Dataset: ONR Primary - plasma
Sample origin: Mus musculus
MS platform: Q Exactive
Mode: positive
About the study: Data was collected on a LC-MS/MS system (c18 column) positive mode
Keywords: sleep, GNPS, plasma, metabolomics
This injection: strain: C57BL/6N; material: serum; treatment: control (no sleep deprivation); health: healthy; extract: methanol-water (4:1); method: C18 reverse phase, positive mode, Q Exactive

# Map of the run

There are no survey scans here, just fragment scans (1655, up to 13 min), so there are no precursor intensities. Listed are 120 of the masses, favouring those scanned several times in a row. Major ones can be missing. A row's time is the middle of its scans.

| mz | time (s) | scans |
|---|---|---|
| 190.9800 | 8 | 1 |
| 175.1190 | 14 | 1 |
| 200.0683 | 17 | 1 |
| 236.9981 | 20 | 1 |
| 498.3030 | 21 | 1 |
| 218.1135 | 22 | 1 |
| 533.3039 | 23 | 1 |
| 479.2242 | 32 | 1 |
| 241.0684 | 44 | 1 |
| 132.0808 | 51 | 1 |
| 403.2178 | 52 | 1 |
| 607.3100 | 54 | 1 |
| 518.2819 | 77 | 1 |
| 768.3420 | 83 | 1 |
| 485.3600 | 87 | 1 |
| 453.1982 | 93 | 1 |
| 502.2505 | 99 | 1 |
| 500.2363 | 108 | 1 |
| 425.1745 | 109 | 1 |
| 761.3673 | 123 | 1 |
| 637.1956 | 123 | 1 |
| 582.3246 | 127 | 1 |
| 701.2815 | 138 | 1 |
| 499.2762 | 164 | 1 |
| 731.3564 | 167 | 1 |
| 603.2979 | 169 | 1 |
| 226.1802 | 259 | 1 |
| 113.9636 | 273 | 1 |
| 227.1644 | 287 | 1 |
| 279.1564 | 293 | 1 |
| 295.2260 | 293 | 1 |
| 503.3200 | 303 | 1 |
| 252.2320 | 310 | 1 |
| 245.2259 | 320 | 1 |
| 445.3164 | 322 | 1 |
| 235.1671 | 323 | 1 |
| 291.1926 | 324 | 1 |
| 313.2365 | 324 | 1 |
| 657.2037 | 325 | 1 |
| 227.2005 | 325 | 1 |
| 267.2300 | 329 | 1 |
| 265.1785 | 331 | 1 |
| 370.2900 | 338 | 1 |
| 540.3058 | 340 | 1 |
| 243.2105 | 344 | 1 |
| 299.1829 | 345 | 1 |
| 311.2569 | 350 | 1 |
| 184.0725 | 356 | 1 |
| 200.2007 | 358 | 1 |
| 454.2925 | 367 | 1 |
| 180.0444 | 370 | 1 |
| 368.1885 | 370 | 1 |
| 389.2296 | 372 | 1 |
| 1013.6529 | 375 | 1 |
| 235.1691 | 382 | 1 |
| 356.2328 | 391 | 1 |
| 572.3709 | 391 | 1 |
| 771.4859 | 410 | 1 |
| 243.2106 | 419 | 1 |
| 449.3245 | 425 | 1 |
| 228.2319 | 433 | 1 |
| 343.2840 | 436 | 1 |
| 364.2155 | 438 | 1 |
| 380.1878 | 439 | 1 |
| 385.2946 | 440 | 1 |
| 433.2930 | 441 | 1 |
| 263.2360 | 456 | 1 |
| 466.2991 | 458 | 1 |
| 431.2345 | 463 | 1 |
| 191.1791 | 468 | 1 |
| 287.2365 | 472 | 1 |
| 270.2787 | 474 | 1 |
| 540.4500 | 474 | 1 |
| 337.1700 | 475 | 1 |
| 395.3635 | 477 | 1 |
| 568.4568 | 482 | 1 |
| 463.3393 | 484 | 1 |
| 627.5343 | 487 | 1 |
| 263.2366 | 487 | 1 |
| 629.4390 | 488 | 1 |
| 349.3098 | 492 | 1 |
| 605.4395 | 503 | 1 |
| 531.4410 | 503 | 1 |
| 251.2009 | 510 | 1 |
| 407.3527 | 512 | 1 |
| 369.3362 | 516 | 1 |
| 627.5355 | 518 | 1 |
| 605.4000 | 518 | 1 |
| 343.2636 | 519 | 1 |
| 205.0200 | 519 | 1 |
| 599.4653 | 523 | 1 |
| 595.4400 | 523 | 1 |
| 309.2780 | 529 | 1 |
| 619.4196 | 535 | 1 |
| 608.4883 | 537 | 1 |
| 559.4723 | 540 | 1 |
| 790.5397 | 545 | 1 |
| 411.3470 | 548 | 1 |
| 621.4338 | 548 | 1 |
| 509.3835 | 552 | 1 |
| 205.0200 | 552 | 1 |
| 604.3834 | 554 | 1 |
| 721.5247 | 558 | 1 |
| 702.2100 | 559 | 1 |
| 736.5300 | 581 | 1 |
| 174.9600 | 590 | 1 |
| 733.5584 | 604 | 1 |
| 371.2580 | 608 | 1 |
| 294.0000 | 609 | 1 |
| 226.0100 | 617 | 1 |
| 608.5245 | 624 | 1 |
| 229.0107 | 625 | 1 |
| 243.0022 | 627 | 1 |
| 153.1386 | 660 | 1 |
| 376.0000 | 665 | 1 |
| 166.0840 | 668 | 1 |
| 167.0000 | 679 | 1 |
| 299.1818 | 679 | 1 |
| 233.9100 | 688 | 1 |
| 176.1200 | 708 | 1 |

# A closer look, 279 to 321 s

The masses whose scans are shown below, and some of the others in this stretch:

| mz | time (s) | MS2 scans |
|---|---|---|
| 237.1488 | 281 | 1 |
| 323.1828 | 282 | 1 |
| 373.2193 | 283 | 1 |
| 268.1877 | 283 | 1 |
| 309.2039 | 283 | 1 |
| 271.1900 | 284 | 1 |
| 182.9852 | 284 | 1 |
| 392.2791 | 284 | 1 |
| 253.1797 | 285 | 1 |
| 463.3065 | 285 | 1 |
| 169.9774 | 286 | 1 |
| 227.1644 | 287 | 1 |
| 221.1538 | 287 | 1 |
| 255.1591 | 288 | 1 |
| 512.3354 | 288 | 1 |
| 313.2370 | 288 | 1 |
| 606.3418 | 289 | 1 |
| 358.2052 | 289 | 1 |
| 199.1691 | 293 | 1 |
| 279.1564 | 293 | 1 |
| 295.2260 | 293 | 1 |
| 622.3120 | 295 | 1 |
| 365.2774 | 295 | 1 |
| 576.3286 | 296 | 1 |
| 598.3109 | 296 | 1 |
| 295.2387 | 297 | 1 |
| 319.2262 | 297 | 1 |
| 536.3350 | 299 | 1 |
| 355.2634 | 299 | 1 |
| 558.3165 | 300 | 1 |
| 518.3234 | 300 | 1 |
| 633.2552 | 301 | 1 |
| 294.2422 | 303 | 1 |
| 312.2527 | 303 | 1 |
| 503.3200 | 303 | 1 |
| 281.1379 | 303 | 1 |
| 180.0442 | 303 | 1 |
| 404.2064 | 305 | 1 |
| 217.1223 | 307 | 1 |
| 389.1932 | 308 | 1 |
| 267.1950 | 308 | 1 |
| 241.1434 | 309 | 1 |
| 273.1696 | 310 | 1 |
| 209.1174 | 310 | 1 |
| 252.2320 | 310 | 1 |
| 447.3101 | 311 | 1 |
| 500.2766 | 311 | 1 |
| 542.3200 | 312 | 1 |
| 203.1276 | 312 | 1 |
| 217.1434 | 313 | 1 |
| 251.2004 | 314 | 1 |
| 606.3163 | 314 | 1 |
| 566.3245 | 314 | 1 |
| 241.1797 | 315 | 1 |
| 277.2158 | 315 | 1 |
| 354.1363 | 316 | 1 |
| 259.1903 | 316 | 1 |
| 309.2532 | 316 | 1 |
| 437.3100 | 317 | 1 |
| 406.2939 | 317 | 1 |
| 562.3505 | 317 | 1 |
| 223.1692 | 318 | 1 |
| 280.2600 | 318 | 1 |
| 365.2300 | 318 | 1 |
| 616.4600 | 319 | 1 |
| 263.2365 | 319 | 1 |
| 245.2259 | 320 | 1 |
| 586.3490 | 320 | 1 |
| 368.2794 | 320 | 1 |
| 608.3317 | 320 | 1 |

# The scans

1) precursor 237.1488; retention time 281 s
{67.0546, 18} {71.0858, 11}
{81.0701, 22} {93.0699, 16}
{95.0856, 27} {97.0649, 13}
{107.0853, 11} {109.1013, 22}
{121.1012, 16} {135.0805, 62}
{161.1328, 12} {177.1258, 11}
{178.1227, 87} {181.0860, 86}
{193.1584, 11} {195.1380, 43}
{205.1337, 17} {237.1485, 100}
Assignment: The ion is C14H21O3+. Estimated probability 0.91.
Peaks:
  237.1485 C14H21O3+ (precursor)
  195.1380 C12H19O2+ (loss of C2H2O)
  193.1584 C13H21O+ (loss of CO2)
  181.0860 C10H13O3+ (loss of C4H8)
  161.1328 C12H17+ (loss of C2H4O3)
  135.0805 C9H11O+
  121.1012 C9H13+
  109.1013 C8H13+
  107.0853 C8H11+
  97.0649 C6H9O+
  95.0856 C7H11+
  93.0699 C7H9+
  81.0701 C6H9+
  71.0858 C5H11+
  67.0546 C5H7+

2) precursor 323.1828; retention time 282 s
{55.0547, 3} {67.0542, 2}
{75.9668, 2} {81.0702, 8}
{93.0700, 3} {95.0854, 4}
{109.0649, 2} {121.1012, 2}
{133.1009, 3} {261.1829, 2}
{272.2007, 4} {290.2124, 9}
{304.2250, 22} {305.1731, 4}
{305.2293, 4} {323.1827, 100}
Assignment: Tentative composition C16H28NaO5+. Another ion of the same compound would help confirm this.

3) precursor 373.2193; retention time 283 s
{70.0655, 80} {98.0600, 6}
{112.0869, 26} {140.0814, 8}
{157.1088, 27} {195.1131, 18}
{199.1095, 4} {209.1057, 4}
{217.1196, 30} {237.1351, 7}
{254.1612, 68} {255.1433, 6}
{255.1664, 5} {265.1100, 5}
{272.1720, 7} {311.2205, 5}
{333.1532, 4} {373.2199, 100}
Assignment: Ion C15H29N6O5+, likely [M+H]+ of C15H28N6O5; structure open. Estimated probability 0.99. Likely class: Polypeptides.
Peaks:
  373.2199 C15H29N6O5+ (precursor)
  272.1720 C11H22N5O3+
  254.1612 C11H20N5O2+
  237.1351 C11H17N4O2+
  195.1131 C10H15N2O2+
  157.1088 C6H13N4O+
  140.0814 C6H10N3O+
  112.0869 C5H10N3+
  98.0600 C5H8NO+
  70.0655 C4H8N+
Candidates for C15H28N6O5 [M+H]+, with the chance of each:
  Arg-Pro-Thr, CC(O)C(NC(=O)C1CCCN1C(=O)C(N)CCCN=C(N)N)C(=O)O 0.49
  other 0.51

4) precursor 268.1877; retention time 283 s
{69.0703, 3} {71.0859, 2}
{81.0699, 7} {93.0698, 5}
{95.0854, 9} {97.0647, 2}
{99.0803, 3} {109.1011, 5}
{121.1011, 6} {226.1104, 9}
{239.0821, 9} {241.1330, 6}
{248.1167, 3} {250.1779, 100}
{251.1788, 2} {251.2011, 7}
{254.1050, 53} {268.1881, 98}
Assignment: Neutral losses: H2O to 250.1779.

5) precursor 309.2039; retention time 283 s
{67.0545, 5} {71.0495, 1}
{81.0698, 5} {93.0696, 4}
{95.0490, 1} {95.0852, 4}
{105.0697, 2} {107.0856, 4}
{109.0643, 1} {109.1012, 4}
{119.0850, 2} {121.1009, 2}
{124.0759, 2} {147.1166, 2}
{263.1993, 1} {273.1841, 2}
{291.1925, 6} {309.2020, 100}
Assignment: Neutral losses: H2O to 291.1925, 2 H2O to 273.1841, CH2O2 to 263.1993. Small ions: 147.1166 C11H15+, 121.1009 C9H13+, 119.0850 C9H11+, 109.1012 C8H13+, 107.0856 C8H11+, 105.0697 C8H9+, 95.0852 C7H11+, 95.0490 C6H7O+, 93.0696 C7H9+, 81.0698 C6H9+, 71.0495 C4H7O+, 67.0545 C5H7+. Tentative formulas, best first: C16H30NaO4+ 0.10.

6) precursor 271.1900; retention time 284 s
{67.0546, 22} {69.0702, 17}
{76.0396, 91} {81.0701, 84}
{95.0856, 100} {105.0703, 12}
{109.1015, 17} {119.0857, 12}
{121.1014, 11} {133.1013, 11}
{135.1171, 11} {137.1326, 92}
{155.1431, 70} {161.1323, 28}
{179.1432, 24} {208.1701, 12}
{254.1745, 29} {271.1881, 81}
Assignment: Small ions: 155.1431 C10H19O+, 137.1326 C10H17+, 135.1171 C10H15+, 121.1014 C9H13+, 109.1015 C8H13+, 95.0856 C7H11+, 81.0701 C6H9+, 69.0702 C5H9+, 67.0546 C5H7+.

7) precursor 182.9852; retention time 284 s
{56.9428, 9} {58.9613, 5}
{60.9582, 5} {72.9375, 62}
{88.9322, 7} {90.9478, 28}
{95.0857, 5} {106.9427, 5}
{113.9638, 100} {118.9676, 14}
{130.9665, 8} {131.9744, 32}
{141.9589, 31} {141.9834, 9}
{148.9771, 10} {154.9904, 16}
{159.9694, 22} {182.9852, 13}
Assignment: Likely inorganic or metal-containing ion. Estimated probability 0.80.

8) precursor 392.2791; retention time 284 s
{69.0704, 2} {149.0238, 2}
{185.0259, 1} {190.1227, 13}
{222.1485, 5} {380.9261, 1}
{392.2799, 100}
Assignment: Tentative composition C23H38NO4+. Estimated probability 0.77.
Peaks:
  392.2799 C23H38NO4+ (precursor)
  222.1485 C13H20NO2+
  190.1227 C12H16NO+
  149.0238 C8H5O3+
  69.0704 C5H9+

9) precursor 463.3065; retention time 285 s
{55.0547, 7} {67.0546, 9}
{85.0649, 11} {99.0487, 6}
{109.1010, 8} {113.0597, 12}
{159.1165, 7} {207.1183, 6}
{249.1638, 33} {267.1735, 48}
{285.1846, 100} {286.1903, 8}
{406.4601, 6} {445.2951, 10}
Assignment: Ion C27H43O6+, likely [M+H]+ of C27H42O6; structure open. Estimated probability 0.86. Likely class: Steroids and steroid derivatives.
Peaks:
  445.2951 C27H41O5+ (loss of H2O)
  285.1846 C19H25O2+
  249.1638 C19H21+
  159.1165 C12H15+
  113.0597 C6H9O2+
  109.1010 C8H13+
  85.0649 C5H9O+
  67.0546 C5H7+
  55.0547 C4H7+

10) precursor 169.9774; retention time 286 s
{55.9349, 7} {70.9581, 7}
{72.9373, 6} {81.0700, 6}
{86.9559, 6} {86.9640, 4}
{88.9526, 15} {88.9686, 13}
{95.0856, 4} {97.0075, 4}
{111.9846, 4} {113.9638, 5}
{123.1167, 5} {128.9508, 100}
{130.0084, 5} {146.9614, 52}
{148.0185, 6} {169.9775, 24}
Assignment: Likely inorganic or metal-containing ion. Estimated probability 0.80.

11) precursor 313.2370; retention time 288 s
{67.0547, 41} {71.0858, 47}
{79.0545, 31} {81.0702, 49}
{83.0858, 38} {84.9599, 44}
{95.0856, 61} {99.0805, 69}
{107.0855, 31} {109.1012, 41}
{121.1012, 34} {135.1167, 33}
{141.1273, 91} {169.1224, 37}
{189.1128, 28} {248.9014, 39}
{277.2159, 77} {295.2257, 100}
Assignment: Tentative composition C18H33O4+. Estimated probability 0.72.
Peaks:
  295.2257 C18H31O3+ (loss of H2O)
  277.2159 C18H29O2+ (loss of 2 H2O)
  189.1128 C9H17O4+
  169.1224 C10H17O2+
  141.1273 C9H17O+
  135.1167 C10H15+
  121.1012 C9H13+
  109.1012 C8H13+
  107.0855 C8H11+
  99.0805 C6H11O+
  95.0856 C7H11+
  83.0858 C6H11+
  81.0702 C6H9+
  79.0545 C6H7+
  71.0858 C5H11+
  67.0547 C5H7+
Candidates for C18H32O4 [M+H]+, with the chance of each:
  CCCCCC(=O)CCCC(=O)CCCCCCCC(=O)O (in silico) 0.09
  other 0.91

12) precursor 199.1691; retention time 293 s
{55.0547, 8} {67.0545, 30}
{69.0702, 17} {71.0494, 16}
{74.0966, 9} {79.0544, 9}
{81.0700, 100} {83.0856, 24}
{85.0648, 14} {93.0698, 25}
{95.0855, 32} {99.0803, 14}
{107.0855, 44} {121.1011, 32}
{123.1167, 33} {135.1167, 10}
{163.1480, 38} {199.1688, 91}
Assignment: The ion is C12H23O2+. Estimated probability 1.00.
Peaks:
  199.1688 C12H23O2+ (precursor)
  163.1480 C12H19+ (loss of 2 H2O)
  135.1167 C10H15+
  123.1167 C9H15+ (loss of C3H8O2)
  121.1011 C9H13+
  107.0855 C8H11+
  99.0803 C6H11O+
  95.0855 C7H11+
  93.0698 C7H9+
  85.0648 C5H9O+
  83.0856 C6H11+
  81.0700 C6H9+
  79.0544 C6H7+
  71.0494 C4H7O+
  69.0702 C5H9+
  67.0545 C5H7+
  55.0547 C4H7+

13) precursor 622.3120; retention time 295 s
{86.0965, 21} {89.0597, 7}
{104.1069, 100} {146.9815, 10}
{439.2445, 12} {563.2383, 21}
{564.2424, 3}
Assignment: Tentatively the lipid PC 22:5;O (C30H50NO9P, [M+Na]+). Estimated probability 0.62.
Peaks:
  563.2383 C27H41NaO9P+ (loss of C3H9N)
  146.9815 C2H5NaO4P+
  104.1069 C5H14NO+
  89.0597 C4H9O2+
  86.0965 C5H12N+

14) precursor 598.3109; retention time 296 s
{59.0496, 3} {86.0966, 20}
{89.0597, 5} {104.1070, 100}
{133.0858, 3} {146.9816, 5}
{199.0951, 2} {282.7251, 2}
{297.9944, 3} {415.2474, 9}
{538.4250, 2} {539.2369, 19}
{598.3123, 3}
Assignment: Tentative composition C28H50NNaO9P+. Estimated probability 0.59. Likely class: Glycerophospholipids.
Peaks:
  598.3123 C28H50NNaO9P+ (precursor)
  539.2369 C25H41NaO9P+ (loss of C3H9N)
  415.2474 C25H35O5+
  146.9816 C2H5NaO4P+
  104.1070 C5H14NO+
  89.0597 C4H9O2+
  86.0966 C5H12N+

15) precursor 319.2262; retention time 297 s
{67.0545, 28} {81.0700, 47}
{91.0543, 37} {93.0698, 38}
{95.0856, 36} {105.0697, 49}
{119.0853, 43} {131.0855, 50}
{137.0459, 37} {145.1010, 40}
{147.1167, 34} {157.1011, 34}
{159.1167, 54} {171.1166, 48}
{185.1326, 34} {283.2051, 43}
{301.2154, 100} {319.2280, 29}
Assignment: The ion is C20H31O3+. Estimated probability 1.00.
Peaks:
  319.2280 C20H31O3+ (precursor)
  301.2154 C20H29O2+ (loss of H2O)
  283.2051 C20H27O+ (loss of 2 H2O)
  185.1326 C14H17+
  171.1166 C13H15+
  159.1167 C12H15+
  157.1011 C12H13+
  147.1167 C11H15+
  145.1010 C11H13+
  131.0855 C10H11+
  119.0853 C9H11+
  105.0697 C8H9+
  95.0856 C7H11+
  93.0698 C7H9+
  91.0543 C7H7+
  81.0700 C6H9+
  67.0545 C5H7+

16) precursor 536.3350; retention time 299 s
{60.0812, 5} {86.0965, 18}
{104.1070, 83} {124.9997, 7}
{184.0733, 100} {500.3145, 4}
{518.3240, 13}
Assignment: Tentatively the lipid LPC 18:2;O (C26H50NO8P, [M+H]+). Estimated probability 0.95.
Peaks:
  518.3240 C26H49NO7P+ (loss of H2O)
  184.0733 C5H15NO4P+
  124.9997 C2H6O4P+
  104.1070 C5H14NO+
  86.0965 C5H12N+
  60.0812 C3H10N+

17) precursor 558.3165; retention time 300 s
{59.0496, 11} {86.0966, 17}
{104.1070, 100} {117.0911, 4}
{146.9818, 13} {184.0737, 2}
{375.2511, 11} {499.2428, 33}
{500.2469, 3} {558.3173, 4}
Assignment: Comes out with scan 16, and the two masses fit one molecule, C26H50NO8P, as [M+H]+ there and [M+Na]+ here. So this ion is probably C26H50NNaO8P+.
Peaks:
  558.3173 C26H50NNaO8P+ (precursor)
  499.2428 C23H41NaO8P+ (loss of C3H9N)
  375.2511 C21H36NaO4+
  146.9818 C2H5NaO4P+
  117.0911 C6H13O2+
  104.1070 C5H14NO+
  86.0966 C5H12N+
  59.0496 C3H7O+

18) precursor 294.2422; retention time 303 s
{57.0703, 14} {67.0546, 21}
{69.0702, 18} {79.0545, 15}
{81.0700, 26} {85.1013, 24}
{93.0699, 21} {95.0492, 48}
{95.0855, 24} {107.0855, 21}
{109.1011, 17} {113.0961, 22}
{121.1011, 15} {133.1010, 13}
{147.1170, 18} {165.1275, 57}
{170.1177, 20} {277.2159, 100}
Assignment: The ion is C18H32NO2+. Estimated probability 0.99.
Peaks:
  277.2159 C18H29O2+ (loss of NH3)
  170.1177 C9H16NO2+
  165.1275 C11H17O+
  147.1170 C11H15+
  133.1010 C10H13+
  121.1011 C9H13+
  113.0961 C7H13O+
  109.1011 C8H13+
  107.0855 C8H11+
  95.0855 C7H11+
  95.0492 C6H7O+
  93.0699 C7H9+
  85.1013 C6H13+
  81.0700 C6H9+
  79.0545 C6H7+
  69.0702 C5H9+
  67.0546 C5H7+
  57.0703 C4H9+

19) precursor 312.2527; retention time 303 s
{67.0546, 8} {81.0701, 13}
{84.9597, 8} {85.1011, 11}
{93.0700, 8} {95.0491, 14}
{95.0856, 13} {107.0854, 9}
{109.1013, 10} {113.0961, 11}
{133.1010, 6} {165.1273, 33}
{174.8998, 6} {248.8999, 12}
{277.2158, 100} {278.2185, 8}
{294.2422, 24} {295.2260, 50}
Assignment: The ion is C18H34NO3+. Estimated probability 1.00.
Peaks:
  295.2260 C18H31O3+ (loss of NH3)
  294.2422 C18H32NO2+ (loss of H2O)
  277.2158 C18H29O2+ (loss of H2O + NH3)
  165.1273 C11H17O+
  133.1010 C10H13+
  113.0961 C7H13O+
  109.1013 C8H13+
  107.0854 C8H11+
  95.0856 C7H11+
  95.0491 C6H7O+
  93.0700 C7H9+
  85.1011 C6H13+
  81.0701 C6H9+
  67.0546 C5H7+

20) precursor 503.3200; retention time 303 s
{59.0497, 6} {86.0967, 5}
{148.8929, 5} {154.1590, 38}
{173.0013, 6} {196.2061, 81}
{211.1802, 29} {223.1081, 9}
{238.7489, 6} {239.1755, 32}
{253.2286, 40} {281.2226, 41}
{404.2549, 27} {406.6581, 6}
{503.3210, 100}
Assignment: Small ions: 154.1590 C10H20N+, 86.0967 C5H12N+, 59.0497 C3H7O+.

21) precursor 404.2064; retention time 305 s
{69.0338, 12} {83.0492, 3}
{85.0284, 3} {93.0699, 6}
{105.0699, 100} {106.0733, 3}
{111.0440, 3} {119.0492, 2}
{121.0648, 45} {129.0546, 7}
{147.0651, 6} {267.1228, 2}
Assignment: Ion C22H30NO6+, likely [M+NH4]+ of C22H26O6; structure open. Estimated probability 0.98.
Peaks:
  147.0651 C6H11O4+
  129.0546 C6H9O3+
  121.0648 C8H9O+
  105.0699 C8H9+
  93.0699 C7H9+
  69.0338 C4H5O+
Candidates for C22H26O6 [M+NH4]+, with the chance of each:
  Cc1ccc(C2OC3COC(c4ccc(C)cc4)OC3C(C(O)CO)O2)cc1 0.47
  Cc1ccc(C2OCC(C(O)C(O)C3COC(c4ccc(C)cc4)O3)O2)cc1 0.09
  Cc1ccccc1C1OC2COC(c3ccccc3C)OC2C(C(O)CO)O1 0.04
  Cc1ccc(C2OCC(C3OC(c4ccc(C)cc4)OC3C(O)CO)O2)cc1 0.03
  other 0.37

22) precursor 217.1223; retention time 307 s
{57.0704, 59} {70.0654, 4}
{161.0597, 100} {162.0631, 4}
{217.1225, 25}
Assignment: The ion is C14H17O2+. Estimated probability 0.99.
Peaks:
  217.1225 C14H17O2+ (precursor)
  161.0597 C10H9O2+ (loss of C4H8)
  57.0704 C4H9+

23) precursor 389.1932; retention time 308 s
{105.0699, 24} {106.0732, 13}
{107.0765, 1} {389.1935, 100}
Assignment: Tentative composition C20H30NaO6+. A better scan would help confirm this. Estimated probability 0.69.
Peaks:
  389.1935 C20H30NaO6+ (precursor)
  105.0699 C8H9+

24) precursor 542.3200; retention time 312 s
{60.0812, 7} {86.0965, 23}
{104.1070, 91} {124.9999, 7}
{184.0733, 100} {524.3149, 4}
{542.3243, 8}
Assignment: Small ions: 104.1070 C5H14NO+, 86.0965 C5H12N+, 60.0812 C3H10N+. Often a marker: 104.1070 (choline); isomers are possible.

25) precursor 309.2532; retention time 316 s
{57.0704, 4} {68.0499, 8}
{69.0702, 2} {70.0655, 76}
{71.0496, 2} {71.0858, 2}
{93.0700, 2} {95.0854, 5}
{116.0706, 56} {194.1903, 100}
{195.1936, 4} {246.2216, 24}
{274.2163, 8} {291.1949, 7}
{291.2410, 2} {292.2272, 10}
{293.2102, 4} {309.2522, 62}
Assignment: Tentative composition C18H33N2O2+. Estimated probability 0.88. Likely class: Carboxylic acids and derivatives.
Peaks:
  309.2522 C18H33N2O2+ (precursor)
  292.2272 C18H30NO2+ (loss of NH3)
  274.2163 C18H28NO+ (loss of H2O + NH3)
  246.2216 C17H28N+ (loss of CH5NO2)
  194.1903 C13H24N+
  116.0706 C5H10NO2+
  95.0854 C7H11+
  70.0655 C4H8N+
  68.0499 C4H6N+
  57.0704 C4H9+

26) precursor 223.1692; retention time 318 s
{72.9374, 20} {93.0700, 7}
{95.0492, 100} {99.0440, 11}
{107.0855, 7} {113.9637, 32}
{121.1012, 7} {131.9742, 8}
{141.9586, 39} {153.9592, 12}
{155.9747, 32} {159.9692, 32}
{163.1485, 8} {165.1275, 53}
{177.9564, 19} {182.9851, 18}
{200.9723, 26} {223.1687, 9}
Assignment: Ion C14H23O2+, likely [M+H]+ of C14H22O2; structure open. Much of the strong signal is not assigned to this ion.

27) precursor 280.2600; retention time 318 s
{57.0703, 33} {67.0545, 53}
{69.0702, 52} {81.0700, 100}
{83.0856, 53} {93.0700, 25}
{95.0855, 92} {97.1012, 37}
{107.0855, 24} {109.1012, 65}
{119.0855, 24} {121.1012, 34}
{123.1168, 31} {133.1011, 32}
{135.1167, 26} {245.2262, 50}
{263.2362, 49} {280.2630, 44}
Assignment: Small ions: 69.0702 C5H9+, 67.0545 C5H7+, 57.0703 C4H9+.

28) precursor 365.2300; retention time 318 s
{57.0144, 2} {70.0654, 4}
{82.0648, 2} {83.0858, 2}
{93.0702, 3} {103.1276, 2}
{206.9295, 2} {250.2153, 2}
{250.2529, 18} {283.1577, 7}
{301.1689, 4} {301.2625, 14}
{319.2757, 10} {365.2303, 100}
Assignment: Small ions: 93.0702 C7H9+, 83.0858 C6H11+, 82.0648 C5H8N+, 70.0654 C4H8N+. Often a marker: 70.0654 (proline immonium); isomers are possible.

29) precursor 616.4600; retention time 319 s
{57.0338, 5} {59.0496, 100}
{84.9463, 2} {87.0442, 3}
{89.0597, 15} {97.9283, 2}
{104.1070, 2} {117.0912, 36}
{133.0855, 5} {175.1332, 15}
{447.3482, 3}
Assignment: Likely PPG (10), CC(O)COC(C)COC(C)COC(C)COC(C)COC(C)COC(C)COC(C)COC(C)COC(C)CO (C30H62O11, [M+NH4]+). Estimated probability 0.80. Likely class: Organooxygen compounds.
Peaks:
  175.1332 C9H19O3+
  133.0855 C6H13O3+
  117.0912 C6H13O2+
  89.0597 C4H9O2+ (piece *COC(C)CO)
  59.0496 C3H7O+
  57.0338 C3H5O+
Candidates for C30H62O11 [M+NH4]+, with the chance of each:
  PPG (10), CC(O)COC(C)COC(C)COC(C)COC(C)COC(C)COC(C)COC(C)COC(C)COC(C)CO 0.80
  CC(O)COC(C)COC(C)COC(C)COC(C)COCC(C)OCC(C)OCC(C)OCC(C)OCC(C)O 0.06
  other 0.14

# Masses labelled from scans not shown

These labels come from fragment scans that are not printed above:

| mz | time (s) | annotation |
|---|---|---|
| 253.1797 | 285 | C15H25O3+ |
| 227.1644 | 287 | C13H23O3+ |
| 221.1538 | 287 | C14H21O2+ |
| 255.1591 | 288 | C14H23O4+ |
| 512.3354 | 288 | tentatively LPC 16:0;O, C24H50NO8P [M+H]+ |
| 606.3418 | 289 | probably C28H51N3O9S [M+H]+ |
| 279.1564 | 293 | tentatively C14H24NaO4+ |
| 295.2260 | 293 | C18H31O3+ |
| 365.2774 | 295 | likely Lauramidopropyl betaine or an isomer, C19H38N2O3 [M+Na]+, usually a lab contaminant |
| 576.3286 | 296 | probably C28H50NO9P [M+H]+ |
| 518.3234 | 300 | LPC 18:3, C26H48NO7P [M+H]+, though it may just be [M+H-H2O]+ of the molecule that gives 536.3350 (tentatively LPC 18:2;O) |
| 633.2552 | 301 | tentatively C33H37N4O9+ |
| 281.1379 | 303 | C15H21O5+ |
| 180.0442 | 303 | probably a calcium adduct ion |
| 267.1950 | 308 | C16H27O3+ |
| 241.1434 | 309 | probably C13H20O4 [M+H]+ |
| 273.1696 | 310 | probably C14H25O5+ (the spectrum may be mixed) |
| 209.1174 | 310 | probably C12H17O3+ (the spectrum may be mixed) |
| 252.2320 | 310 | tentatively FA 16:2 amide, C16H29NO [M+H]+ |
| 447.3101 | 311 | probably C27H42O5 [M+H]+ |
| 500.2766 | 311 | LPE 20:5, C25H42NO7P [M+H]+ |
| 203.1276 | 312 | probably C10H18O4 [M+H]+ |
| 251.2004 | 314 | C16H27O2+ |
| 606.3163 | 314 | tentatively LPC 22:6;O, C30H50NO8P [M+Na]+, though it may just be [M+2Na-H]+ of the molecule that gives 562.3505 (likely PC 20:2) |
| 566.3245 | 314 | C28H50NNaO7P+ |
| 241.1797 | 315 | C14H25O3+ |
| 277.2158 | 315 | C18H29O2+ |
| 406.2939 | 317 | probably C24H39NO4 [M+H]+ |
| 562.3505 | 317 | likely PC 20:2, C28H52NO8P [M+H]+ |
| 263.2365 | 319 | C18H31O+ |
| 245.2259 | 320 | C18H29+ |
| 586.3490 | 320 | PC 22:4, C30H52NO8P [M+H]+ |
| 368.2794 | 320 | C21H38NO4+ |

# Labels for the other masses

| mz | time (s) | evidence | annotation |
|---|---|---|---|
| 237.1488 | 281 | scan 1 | C14H21O3+ |
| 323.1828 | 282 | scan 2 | tentatively C16H28NaO5+ |
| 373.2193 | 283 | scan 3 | probably C15H28N6O5 [M+H]+ |
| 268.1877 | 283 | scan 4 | unlabelled |
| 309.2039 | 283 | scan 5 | unlabelled |
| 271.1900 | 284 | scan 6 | unlabelled |
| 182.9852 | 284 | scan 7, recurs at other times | probably an inorganic or metal-containing ion (perhaps background, or a peak's tail) |
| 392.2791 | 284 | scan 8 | tentatively C23H38NO4+ |
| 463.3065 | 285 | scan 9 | probably C27H42O6 [M+H]+ |
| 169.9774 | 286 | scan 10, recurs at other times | probably an inorganic or metal-containing ion (perhaps background, or a peak's tail) |
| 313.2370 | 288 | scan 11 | tentatively C18H33O4+ |
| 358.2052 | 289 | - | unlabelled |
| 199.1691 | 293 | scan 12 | C12H23O2+ |
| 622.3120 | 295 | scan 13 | tentatively PC 22:5;O, C30H50NO9P [M+Na]+ |
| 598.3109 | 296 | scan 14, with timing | probably [M+Na]+ of the molecule that gives 576.3286 (C28H50NO9P) |
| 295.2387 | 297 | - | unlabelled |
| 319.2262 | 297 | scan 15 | C20H31O3+ |
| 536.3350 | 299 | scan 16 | tentatively LPC 18:2;O, C26H50NO8P [M+H]+ |
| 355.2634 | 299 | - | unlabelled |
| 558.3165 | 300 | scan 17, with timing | probably [M+Na]+ of the molecule that gives 536.3350 (tentatively LPC 18:2;O) |
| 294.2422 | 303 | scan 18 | C18H32NO2+ |
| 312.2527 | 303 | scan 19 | C18H34NO3+ |
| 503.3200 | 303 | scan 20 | unlabelled |
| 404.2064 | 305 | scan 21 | probably C22H26O6 [M+NH4]+ |
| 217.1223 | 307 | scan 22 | C14H17O2+ |
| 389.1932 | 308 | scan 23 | tentatively C20H30NaO6+ |
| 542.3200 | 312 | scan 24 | unlabelled |
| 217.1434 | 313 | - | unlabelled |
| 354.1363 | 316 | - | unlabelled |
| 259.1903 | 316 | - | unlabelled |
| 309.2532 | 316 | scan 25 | tentatively C18H33N2O2+ |
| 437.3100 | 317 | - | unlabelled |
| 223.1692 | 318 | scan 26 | probably C14H22O2 [M+H]+ (the spectrum may be mixed) |
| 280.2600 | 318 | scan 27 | unlabelled |
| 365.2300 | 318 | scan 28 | unlabelled |
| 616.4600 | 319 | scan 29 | likely PPG (10), C30H62O11 [M+NH4]+, usually a lab contaminant |
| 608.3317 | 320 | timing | probably [M+Na]+ of the molecule that gives 586.3490 (PC 22:4) |

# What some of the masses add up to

- At 296 s, 2 masses probably come from one molecule, C28H50NO9P: 576.3286 [M+H]+ and 598.3109 [M+Na]+.
- At 299 s, 2 masses probably come from one molecule, tentatively LPC 18:2;O (C26H50NO8P): 536.3350 [M+H]+ and 558.3165 [M+Na]+.
- At 320 s, 2 masses probably come from one molecule, PC 22:4 (C30H52NO8P): 586.3490 [M+H]+ and 608.3317 [M+Na]+.